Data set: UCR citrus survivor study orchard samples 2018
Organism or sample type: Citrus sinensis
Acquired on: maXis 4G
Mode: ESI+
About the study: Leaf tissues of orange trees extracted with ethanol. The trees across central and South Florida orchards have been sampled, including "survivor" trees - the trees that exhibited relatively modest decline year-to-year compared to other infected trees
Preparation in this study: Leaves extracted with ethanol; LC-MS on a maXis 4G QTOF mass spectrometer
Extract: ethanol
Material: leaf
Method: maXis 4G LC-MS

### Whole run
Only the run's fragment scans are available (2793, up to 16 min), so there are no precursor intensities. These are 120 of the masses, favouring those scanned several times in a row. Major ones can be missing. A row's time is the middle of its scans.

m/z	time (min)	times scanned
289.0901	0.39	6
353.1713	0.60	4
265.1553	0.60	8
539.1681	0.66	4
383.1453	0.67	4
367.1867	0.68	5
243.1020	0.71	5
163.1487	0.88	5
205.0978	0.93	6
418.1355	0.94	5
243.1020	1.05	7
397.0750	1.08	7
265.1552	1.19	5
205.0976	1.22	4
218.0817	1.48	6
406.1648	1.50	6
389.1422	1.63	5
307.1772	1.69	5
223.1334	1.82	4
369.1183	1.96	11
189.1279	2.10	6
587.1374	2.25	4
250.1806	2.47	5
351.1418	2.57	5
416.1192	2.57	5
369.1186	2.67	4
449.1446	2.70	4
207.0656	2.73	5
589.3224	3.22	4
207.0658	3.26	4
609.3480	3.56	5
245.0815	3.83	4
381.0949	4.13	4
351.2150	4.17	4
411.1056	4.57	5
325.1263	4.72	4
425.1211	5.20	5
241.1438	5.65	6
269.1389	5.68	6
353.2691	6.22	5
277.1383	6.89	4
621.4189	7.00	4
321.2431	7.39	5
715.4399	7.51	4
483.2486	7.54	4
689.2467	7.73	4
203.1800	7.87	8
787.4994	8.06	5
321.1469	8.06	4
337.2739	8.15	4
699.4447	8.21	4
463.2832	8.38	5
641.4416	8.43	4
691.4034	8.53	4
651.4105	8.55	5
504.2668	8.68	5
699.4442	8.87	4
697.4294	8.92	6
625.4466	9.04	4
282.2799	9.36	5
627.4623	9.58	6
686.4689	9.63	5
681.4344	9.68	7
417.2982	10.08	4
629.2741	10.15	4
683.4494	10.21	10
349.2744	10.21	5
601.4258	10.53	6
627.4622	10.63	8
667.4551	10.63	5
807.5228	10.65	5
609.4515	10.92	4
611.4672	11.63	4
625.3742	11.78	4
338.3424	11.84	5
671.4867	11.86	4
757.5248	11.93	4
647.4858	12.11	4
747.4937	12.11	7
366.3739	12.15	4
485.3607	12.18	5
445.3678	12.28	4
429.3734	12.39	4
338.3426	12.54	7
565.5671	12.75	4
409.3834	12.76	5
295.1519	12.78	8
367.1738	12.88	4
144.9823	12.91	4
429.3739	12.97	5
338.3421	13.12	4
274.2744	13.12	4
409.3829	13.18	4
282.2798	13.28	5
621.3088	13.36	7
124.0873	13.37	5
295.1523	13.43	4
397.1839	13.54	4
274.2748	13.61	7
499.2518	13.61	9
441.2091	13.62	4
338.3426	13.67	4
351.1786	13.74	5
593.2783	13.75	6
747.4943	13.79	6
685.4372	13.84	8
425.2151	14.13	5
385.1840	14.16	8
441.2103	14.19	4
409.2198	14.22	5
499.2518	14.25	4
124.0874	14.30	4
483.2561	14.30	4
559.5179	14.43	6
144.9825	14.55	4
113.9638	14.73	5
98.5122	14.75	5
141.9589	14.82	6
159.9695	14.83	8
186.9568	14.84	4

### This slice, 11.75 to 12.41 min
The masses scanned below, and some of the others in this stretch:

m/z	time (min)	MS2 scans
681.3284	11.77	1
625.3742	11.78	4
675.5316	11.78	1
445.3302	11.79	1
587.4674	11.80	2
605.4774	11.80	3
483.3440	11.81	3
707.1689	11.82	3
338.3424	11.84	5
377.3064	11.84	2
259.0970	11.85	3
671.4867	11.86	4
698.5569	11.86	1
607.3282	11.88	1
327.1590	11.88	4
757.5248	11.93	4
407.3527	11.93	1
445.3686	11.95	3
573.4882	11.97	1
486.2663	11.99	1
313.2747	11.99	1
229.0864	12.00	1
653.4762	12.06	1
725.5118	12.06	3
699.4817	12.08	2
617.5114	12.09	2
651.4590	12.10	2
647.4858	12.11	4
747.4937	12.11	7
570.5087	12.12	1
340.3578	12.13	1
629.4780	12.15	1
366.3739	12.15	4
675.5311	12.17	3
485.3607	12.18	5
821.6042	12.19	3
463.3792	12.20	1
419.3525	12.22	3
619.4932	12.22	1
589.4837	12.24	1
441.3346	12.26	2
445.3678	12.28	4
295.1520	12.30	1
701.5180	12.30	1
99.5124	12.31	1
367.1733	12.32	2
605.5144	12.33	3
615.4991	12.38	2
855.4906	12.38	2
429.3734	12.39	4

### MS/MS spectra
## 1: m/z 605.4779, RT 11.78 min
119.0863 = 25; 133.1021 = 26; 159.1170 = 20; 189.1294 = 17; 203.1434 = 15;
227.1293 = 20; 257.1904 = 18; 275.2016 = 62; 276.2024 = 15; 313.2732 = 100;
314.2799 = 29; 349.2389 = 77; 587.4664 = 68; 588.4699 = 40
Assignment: Composition C37H65O6+; not identified further. Estimated probability 0.98.
Peak formulas, by exact mass: 119.0863 = C9H11+; 133.1021 = C10H13+; 159.1170 = C12H15+; 203.1434 = C14H19O+; 257.1904 = C18H25O+; 275.2016 = C18H27O2+; 313.2732 = C19H37O3+; 349.2389 = C21H33O4+; 587.4664 = C37H63O5+ (loss of H2O)

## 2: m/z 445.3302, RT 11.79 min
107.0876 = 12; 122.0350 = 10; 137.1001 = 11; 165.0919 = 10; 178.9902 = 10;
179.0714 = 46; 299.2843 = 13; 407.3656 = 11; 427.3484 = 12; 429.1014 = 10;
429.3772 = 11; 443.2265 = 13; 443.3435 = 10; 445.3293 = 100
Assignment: By mass alone: 165.0919 C10H13O2+, 122.0350 C5H4N3O+.

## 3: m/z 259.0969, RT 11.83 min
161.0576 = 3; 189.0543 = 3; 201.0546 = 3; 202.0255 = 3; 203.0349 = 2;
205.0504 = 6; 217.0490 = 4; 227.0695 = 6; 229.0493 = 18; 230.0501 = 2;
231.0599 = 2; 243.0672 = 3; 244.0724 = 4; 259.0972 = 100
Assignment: Composition C15H15O4+; not identified further. Estimated probability 1.00. Class: Coumarins and derivatives.
Peak formulas, by exact mass: 189.0543 = C11H9O3+ (loss of C4H6O); 201.0546 = C12H9O3+ (loss of C3H6O); 202.0255 = C11H6O4+•; 203.0349 = C11H7O4+ (loss of C4H8); 205.0504 = C11H9O4+ (loss of C4H6); 217.0490 = C12H9O4+ (loss of C3H6); 227.0695 = C14H11O3+ (loss of CH4O); 229.0493 = C13H9O4+ (loss of C2H6); 244.0724 = C14H12O4+•; 259.0972 = C15H15O4+ (precursor)

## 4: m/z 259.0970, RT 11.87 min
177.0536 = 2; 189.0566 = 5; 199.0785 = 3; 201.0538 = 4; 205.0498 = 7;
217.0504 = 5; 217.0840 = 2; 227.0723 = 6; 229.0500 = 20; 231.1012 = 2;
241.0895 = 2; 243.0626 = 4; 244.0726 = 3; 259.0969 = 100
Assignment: Likely formula C15H14O4 ([M+H]+, ion C15H15O4+). Estimated probability 0.90.
Possible structures for C15H14O4 [M+H]+ (probability): Xanthoxyletin, COc1c2c(cc3oc(=O)ccc13)OC(C)(C)C=C2 0.24; 5-Methoxyseselin, COc1cc2c(c3oc(=O)ccc13)C=CC(C)(C)O2 0.07; something else 0.69
Peak formulas, by exact mass: 201.0538 = C12H9O3+ (loss of C3H6O); 205.0498 = C11H9O4+ (loss of C4H6); 217.0504 = C12H9O4+ (loss of C3H6); 229.0500 = C13H9O4+ (loss of C2H6); 231.1012 = C14H15O3+ (loss of CO); 244.0726 = C14H12O4+•; 259.0969 = C15H15O4+ (precursor)

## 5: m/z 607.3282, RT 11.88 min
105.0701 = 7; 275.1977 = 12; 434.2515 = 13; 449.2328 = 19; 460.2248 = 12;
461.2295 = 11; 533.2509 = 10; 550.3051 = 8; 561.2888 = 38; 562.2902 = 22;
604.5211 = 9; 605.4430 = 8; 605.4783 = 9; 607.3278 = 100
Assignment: By mass alone: 105.0701 C8H9+.

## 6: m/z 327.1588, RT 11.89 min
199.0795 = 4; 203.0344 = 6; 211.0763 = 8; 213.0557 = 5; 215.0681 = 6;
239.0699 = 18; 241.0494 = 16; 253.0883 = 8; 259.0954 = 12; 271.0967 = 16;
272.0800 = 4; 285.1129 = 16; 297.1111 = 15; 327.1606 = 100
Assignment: Likely formula C20H22O4 ([M+H]+, ion C20H23O4+). Estimated probability 0.94.
Possible structures for C20H22O4 [M+H]+ (probability): Dentatin, C=CC(C)(C)c1c2c(c(OC)c3ccc(=O)oc13)C=CC(C)(C)O2 0.29; C=CC(C)(C)c1c(OC)c2c(c3ccc(=O)oc13)OC(C)(C)C=C2 0.17; something else 0.54
Peak formulas, by exact mass: 203.0344 = C11H7O4+; 211.0763 = C14H11O2+; 213.0557 = C13H9O3+; 239.0699 = C15H11O3+ (loss of C5H12O); 241.0494 = C14H9O4+ (loss of C6H14); 271.0967 = C16H15O4+ (loss of C4H8); 285.1129 = C17H17O4+ (loss of C3H6); 297.1111 = C18H17O4+ (loss of C2H6); 327.1606 = C20H23O4+ (precursor)

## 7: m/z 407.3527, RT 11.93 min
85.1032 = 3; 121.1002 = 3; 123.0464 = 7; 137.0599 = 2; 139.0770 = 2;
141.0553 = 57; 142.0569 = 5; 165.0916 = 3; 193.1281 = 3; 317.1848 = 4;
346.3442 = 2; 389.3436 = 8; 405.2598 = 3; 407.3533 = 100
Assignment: Tentative composition C26H47O3+. Estimated probability 0.88.
Peak formulas, by exact mass: 137.0599 = C8H9O2+; 141.0553 = C7H9O3+; 165.0916 = C10H13O2+; 407.3533 = C26H47O3+ (precursor)

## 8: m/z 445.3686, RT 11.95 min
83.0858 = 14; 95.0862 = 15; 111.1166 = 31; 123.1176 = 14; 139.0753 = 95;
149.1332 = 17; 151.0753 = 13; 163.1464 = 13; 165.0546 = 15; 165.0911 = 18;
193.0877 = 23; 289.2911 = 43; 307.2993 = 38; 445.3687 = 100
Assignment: Composition C29H49O3+; not identified further. Estimated probability 0.98.
Possible structures for C29H48O3 [M+H]+ (probability): CC(=CCC1=C(C)C(=O)C2(C)OC2(C)C1=O)CCCC(C)CCCC(C)CCCC(C)C 0.07; Cc1c(C)c2c(c(C=O)c1O)CCC(C)(CCCC(C)CCCC(C)CCCC(C)C)O2 0.04; something else 0.89
Peak formulas, by exact mass: 83.0858 = C6H11+; 95.0862 = C7H11+; 111.1166 = C8H15+; 123.1176 = C9H15+; 139.0753 = C8H11O2+; 149.1332 = C11H17+; 151.0753 = C9H11O2+; 165.0546 = C9H9O3+; 165.0911 = C10H13O2+; 307.2993 = C21H39O+; 445.3687 = C29H49O3+ (precursor)

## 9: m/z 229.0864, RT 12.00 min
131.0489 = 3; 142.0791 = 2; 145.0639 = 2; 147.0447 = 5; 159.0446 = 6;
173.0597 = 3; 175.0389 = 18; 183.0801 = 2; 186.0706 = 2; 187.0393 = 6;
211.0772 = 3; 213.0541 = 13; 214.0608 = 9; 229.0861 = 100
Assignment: Likely formula C14H12O3 ([M+H]+, ion C14H13O3+). Estimated probability 0.94.
Possible structures for C14H12O3 [M+H]+ (probability): Seselin, CC1(C)C=Cc2c(ccc3ccc(=O)oc23)O1 0.19; Xanthyletin, CC1(C)C=Cc2cc3ccc(=O)oc3cc2O1 0.11; something else 0.70
Peak formulas, by exact mass: 131.0489 = C9H7O+ (loss of C5H6O2); 145.0639 = C10H9O+ (loss of C4H4O2); 147.0447 = C9H7O2+ (loss of C5H6O); 159.0446 = C10H7O2+ (loss of C4H6O); 173.0597 = C11H9O2+ (loss of C3H4O); 175.0389 = C10H7O3+ (loss of C4H6); 183.0801 = C13H11O+ (loss of CH2O2); 187.0393 = C11H7O3+ (loss of C3H6); 213.0541 = C13H9O3+ (loss of CH4); 229.0861 = C14H13O3+ (precursor)

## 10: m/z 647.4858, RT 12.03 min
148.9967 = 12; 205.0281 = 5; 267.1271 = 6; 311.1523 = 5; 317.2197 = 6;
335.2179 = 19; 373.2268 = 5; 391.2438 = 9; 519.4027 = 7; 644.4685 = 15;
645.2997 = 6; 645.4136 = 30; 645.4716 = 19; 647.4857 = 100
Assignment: Tentative composition C37H68NaO7+. This scan alone may not settle the call.

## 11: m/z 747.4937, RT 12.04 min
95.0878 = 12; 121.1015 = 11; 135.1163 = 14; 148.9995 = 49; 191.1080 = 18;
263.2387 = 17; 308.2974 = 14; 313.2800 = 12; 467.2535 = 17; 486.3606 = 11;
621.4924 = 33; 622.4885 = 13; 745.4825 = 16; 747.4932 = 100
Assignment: Composition C41H73NaO8P+; not identified further. This ion alone may not settle the call.

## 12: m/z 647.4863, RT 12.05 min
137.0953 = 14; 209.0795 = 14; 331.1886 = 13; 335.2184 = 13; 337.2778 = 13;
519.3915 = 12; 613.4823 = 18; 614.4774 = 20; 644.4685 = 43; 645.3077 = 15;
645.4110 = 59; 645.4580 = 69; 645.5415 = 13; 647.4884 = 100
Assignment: Tentative composition C37H68NaO7+. This scan alone may not settle the call.

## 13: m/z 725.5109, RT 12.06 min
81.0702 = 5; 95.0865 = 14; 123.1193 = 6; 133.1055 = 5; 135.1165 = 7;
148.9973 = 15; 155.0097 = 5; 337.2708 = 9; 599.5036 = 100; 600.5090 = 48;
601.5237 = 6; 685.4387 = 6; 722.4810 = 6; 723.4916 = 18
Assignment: Likely formula C41H73O8P ([M+H]+, ion C41H74O8P+). Estimated probability 0.91. Class: Glycerophospholipids. This scan alone may not settle the call.
Possible structures for C41H73O8P [M+H]+ (probability): CCCCCC=CCC=CCCCCCCCC(=O)OCC(COP(=O)(O)OCC)OC(=O)CCCCCCCC=CCC=CCCCCC 0.29; CCC=CCC=CCC=CCCCCCC(=O)OC(COC(=O)CCCCCCCCCC=CCCCCCCCC)COP(=O)(O)OCC 0.09; CCCC=CCC=CCCCCCCCC(=O)OCC(COP(=O)(O)OCC)OC(=O)CCCCCCCCCC=CCC=CCCCCC 0.03; CCCCC=CCC=CCCCCCCCC(=O)OCC(COP(=O)(O)OCC)OC(=O)CCCCCCCC=CCC=CCCCCCC 0.03; something else 0.56
Peak formulas, by exact mass: 81.0702 = C6H9+; 95.0865 = C7H11+; 135.1165 = C10H15+; 155.0097 = C3H8O5P+; 599.5036 = C39H67O4+

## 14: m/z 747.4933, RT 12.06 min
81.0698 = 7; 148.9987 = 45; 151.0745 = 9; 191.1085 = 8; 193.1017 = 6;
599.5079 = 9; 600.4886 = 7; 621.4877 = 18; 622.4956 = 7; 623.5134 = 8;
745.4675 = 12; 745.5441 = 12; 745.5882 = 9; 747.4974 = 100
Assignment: Appears at about the same time as scan 13, and the two masses fit one molecule, C41H73O8P, as [M+H]+ there and [M+Na]+ here. So this ion is probably C41H73NaO8P+.

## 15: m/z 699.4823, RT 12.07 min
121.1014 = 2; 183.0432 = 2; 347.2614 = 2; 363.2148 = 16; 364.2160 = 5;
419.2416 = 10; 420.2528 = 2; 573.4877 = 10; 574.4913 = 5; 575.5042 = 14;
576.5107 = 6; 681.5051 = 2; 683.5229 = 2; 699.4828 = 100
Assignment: Tentative composition C40H68NaO8+. This scan alone may not settle the call. Estimated probability 0.81.
Peak formulas, by exact mass: 121.1014 = C9H13+; 363.2148 = C19H32NaO5+; 420.2528 = C24H36O6+•; 575.5042 = C37H67O4+; 576.5107 = C37H68O4+•; 699.4828 = C40H68NaO8+ (precursor)

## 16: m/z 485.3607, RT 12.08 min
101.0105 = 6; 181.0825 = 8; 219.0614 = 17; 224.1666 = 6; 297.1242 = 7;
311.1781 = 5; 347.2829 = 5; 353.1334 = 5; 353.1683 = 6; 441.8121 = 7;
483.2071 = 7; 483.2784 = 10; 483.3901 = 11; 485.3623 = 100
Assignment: Composition C29H50NaO4+; not identified further. This ion alone may not settle the call.

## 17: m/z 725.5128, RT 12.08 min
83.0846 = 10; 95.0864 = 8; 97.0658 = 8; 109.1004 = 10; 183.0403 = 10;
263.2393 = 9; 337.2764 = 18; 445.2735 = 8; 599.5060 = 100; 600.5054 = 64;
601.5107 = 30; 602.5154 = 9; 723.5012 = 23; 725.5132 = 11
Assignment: Likely formula C41H73O8P ([M+H]+, ion C41H74O8P+). Estimated probability 0.98. Class: Glycerophospholipids.
Peak formulas, by exact mass: 95.0864 = C7H11+; 97.0658 = C6H9O+; 109.1004 = C8H13+; 445.2735 = C23H42O6P+; 599.5060 = C39H67O4+; 725.5132 = C41H74O8P+ (precursor)

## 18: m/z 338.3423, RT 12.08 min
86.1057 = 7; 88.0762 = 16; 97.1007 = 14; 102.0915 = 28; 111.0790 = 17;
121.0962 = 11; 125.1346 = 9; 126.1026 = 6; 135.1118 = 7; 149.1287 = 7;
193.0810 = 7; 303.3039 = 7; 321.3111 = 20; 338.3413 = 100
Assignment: Tentative composition C22H44NO+.

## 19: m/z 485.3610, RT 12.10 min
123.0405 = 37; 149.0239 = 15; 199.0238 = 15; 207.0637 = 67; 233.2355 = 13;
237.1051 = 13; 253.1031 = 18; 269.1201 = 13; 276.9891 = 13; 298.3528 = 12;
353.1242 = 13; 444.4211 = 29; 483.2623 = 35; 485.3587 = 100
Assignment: Tentative composition C29H50NaO4+. This ion alone may not settle the call. Much of the strong signal is not assigned to this ion.

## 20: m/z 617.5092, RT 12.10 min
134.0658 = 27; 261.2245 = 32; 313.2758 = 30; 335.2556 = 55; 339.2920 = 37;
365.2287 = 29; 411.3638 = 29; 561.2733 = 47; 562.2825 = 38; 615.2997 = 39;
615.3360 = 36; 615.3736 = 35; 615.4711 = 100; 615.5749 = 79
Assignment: Tentative composition C37H70NaO5+. This scan alone may not settle the call. Much of the strong signal is not assigned to this ion.

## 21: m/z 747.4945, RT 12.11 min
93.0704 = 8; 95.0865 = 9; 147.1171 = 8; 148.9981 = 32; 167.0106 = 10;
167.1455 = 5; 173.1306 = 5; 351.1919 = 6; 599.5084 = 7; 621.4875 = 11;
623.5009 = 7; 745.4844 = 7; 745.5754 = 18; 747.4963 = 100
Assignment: Appears at about the same time as scan 13, and the two masses fit one molecule, C41H73O8P, as [M+H]+ there and [M+Na]+ here. That would make the ion C41H73NaO8P+.
Possible structures for C41H73O8P [M+Na]+ (probability): CCCCCC=CCC=CCC=CCC=CCCCC(=O)OC(COC(=O)CCCCCCCCCCCCCCC)COP(=O)(O)OCC 0.25; CCC=CCC=CCC=CCC=CCCC(=O)OC(COC(=O)CCCCCCCCCCCCCCCCCCC)COP(=O)(O)OCC 0.09; CCCC=CCC=CCCCCCCCC(=O)OCC(COP(=O)(O)OCC)OC(=O)CCCCCCCCCC=CCC=CCCCCC 0.04; CCCCC=CCC=CCCCCCCCC(=O)OCC(COP(=O)(O)OCC)OC(=O)CCCCCCCC=CCC=CCCCCCC 0.03; something else 0.59
Peak formulas, by exact mass: 93.0704 = C7H9+; 95.0865 = C7H11+; 147.1171 = C11H15+; 148.9981 = C2H7NaO4P+; 623.5009 = C39H68NaO4+; 747.4963 = C41H73NaO8P+ (precursor)

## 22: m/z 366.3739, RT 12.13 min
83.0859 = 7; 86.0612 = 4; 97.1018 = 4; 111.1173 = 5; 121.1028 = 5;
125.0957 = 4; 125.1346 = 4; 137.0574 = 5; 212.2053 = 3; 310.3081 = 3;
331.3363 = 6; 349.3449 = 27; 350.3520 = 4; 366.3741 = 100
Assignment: Composition C24H48NO+; not identified further.

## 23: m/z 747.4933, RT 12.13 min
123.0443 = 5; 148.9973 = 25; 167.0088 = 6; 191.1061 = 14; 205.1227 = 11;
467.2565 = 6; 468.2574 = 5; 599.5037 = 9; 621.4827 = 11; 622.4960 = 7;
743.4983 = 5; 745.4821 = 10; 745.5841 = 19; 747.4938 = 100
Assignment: Appears at about the same time as scan 13, and together they fit one molecule, C41H73O8P, as [M+H]+ there and [M+Na]+ here. So this ion is probably C41H73NaO8P+.
Possible structures for C41H73O8P [M+Na]+ (probability): CCCCCC=CCC=CCC=CCC=CCCCC(=O)OC(COC(=O)CCCCCCCCCCCCCCC)COP(=O)(O)OCC 0.24; CCC=CCC=CCC=CCC=CCCC(=O)OC(COC(=O)CCCCCCCCCCCCCCCCCCC)COP(=O)(O)OCC 0.12; something else 0.64
Peak formulas, by exact mass: 123.0443 = C7H7O2+; 148.9973 = C2H7NaO4P+; 167.0088 = C2H9NaO5P+; 191.1061 = C12H15O2+; 205.1227 = C13H17O2+; 467.2565 = C25H40O6P+; 747.4938 = C41H73NaO8P+ (precursor)

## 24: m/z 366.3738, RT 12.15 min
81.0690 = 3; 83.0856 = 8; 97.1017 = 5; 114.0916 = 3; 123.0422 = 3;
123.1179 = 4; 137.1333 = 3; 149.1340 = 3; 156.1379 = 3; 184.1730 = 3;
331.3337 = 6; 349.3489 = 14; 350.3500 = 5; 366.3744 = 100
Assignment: Composition C24H48NO+; not identified further. This scan alone may not settle the call.

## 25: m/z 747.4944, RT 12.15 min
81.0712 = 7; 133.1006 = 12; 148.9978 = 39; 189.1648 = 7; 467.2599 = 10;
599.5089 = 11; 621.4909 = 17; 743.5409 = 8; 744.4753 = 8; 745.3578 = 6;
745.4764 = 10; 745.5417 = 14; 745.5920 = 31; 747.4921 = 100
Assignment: Elutes with scan 13, and the two masses fit one molecule, C41H73O8P, as [M+H]+ there and [M+Na]+ here. So this ion is probably C41H73NaO8P+.

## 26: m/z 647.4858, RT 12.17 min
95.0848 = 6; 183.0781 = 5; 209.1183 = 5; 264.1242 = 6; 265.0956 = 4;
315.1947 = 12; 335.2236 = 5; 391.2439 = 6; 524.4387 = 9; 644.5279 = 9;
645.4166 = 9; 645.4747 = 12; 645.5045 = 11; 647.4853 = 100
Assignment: Tentative composition C37H68NaO7+. This scan alone may not settle the call.

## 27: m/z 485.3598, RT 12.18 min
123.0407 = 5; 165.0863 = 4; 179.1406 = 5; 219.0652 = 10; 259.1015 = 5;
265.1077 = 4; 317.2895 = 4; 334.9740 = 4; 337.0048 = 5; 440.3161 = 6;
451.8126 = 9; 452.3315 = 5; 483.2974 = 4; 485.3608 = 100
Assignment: Tentative composition C29H50NaO4+. This ion alone may not settle the call.

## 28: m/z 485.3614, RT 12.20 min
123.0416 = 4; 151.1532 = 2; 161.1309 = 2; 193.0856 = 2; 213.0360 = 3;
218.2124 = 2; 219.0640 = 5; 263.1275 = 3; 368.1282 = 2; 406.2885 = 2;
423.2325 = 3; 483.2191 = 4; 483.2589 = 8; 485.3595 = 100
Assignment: Tentative composition C29H50NaO4+. This ion alone may not settle the call.

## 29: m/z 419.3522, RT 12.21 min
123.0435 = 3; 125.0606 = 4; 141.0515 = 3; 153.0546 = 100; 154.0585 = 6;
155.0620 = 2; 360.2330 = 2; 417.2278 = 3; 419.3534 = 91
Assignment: Composition C27H47O3+; not identified further. This scan alone may not settle the call. Estimated probability 0.91.
Peak formulas, by exact mass: 153.0546 = C8H9O3+; 419.3534 = C27H47O3+ (precursor)

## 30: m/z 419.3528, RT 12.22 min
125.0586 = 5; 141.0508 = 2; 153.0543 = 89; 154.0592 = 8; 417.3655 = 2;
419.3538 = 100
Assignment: Composition C27H47O3+; not identified further. This scan alone may not settle the call. Estimated probability 0.91.
Peak formulas, by exact mass: 153.0543 = C8H9O3+; 419.3538 = C27H47O3+ (precursor)

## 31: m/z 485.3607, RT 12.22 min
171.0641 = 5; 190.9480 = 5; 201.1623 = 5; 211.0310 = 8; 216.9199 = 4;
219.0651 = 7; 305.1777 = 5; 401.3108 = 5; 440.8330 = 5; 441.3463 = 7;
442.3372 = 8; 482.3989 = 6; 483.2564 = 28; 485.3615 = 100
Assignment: Tentative composition C29H50NaO4+. This ion alone may not settle the call.

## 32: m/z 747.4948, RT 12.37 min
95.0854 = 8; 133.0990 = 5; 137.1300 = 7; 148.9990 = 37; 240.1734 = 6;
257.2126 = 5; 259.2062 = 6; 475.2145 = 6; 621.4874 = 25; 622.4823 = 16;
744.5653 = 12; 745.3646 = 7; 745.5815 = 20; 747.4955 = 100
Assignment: This mass peaks at the same time as that of scan 13, and together they fit one molecule, C41H73O8P, as [M+H]+ there and [M+Na]+ here. That would make the ion C41H73NaO8P+.

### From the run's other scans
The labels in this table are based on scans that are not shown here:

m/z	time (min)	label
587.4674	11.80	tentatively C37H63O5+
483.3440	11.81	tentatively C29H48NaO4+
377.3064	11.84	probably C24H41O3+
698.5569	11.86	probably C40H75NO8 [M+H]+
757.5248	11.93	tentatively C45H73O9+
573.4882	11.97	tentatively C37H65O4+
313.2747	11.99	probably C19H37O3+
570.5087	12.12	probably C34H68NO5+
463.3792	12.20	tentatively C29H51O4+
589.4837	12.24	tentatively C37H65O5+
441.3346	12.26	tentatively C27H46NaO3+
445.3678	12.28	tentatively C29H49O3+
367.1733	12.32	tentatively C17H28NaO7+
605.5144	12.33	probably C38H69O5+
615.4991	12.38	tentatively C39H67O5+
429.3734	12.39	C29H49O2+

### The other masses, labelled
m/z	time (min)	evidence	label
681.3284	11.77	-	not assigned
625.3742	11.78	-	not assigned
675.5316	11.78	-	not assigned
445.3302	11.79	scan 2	not assigned
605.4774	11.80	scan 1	C37H65O6+
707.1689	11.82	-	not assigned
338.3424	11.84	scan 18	tentatively C22H44NO+
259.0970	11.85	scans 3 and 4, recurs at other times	probably C15H14O4 [M+H]+ (perhaps background, or a peak's tail)
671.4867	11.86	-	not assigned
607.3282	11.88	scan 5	not assigned
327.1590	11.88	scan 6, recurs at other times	probably C20H22O4 [M+H]+ (perhaps background, or a peak's tail)
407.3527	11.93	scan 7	tentatively C26H47O3+
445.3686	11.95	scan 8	C29H49O3+
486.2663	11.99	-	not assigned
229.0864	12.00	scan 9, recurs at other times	probably C14H12O3 [M+H]+ (perhaps background, or a peak's tail)
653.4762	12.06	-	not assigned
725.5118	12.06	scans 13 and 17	probably C41H73O8P [M+H]+
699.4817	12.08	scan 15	tentatively C40H68NaO8+
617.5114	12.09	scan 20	tentatively C37H70NaO5+ (the spectrum may be mixed)
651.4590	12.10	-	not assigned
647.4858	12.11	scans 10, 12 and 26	tentatively C37H68NaO7+
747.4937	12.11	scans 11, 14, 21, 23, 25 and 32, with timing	probably [M+Na]+ of the molecule that gives 725.5118 (C41H73O8P)
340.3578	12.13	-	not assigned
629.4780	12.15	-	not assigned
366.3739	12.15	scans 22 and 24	probably C24H48NO+
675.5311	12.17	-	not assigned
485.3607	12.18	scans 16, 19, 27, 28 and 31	probably C29H50NaO4+
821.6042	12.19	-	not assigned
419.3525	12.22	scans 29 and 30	probably C27H47O3+
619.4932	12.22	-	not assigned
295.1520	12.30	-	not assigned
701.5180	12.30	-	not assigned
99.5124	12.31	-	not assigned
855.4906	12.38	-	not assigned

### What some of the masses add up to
- At 12.06 min, 2 masses probably come from one molecule, C41H73O8P: 725.5118 [M+H]+ and 747.4937 [M+Na]+.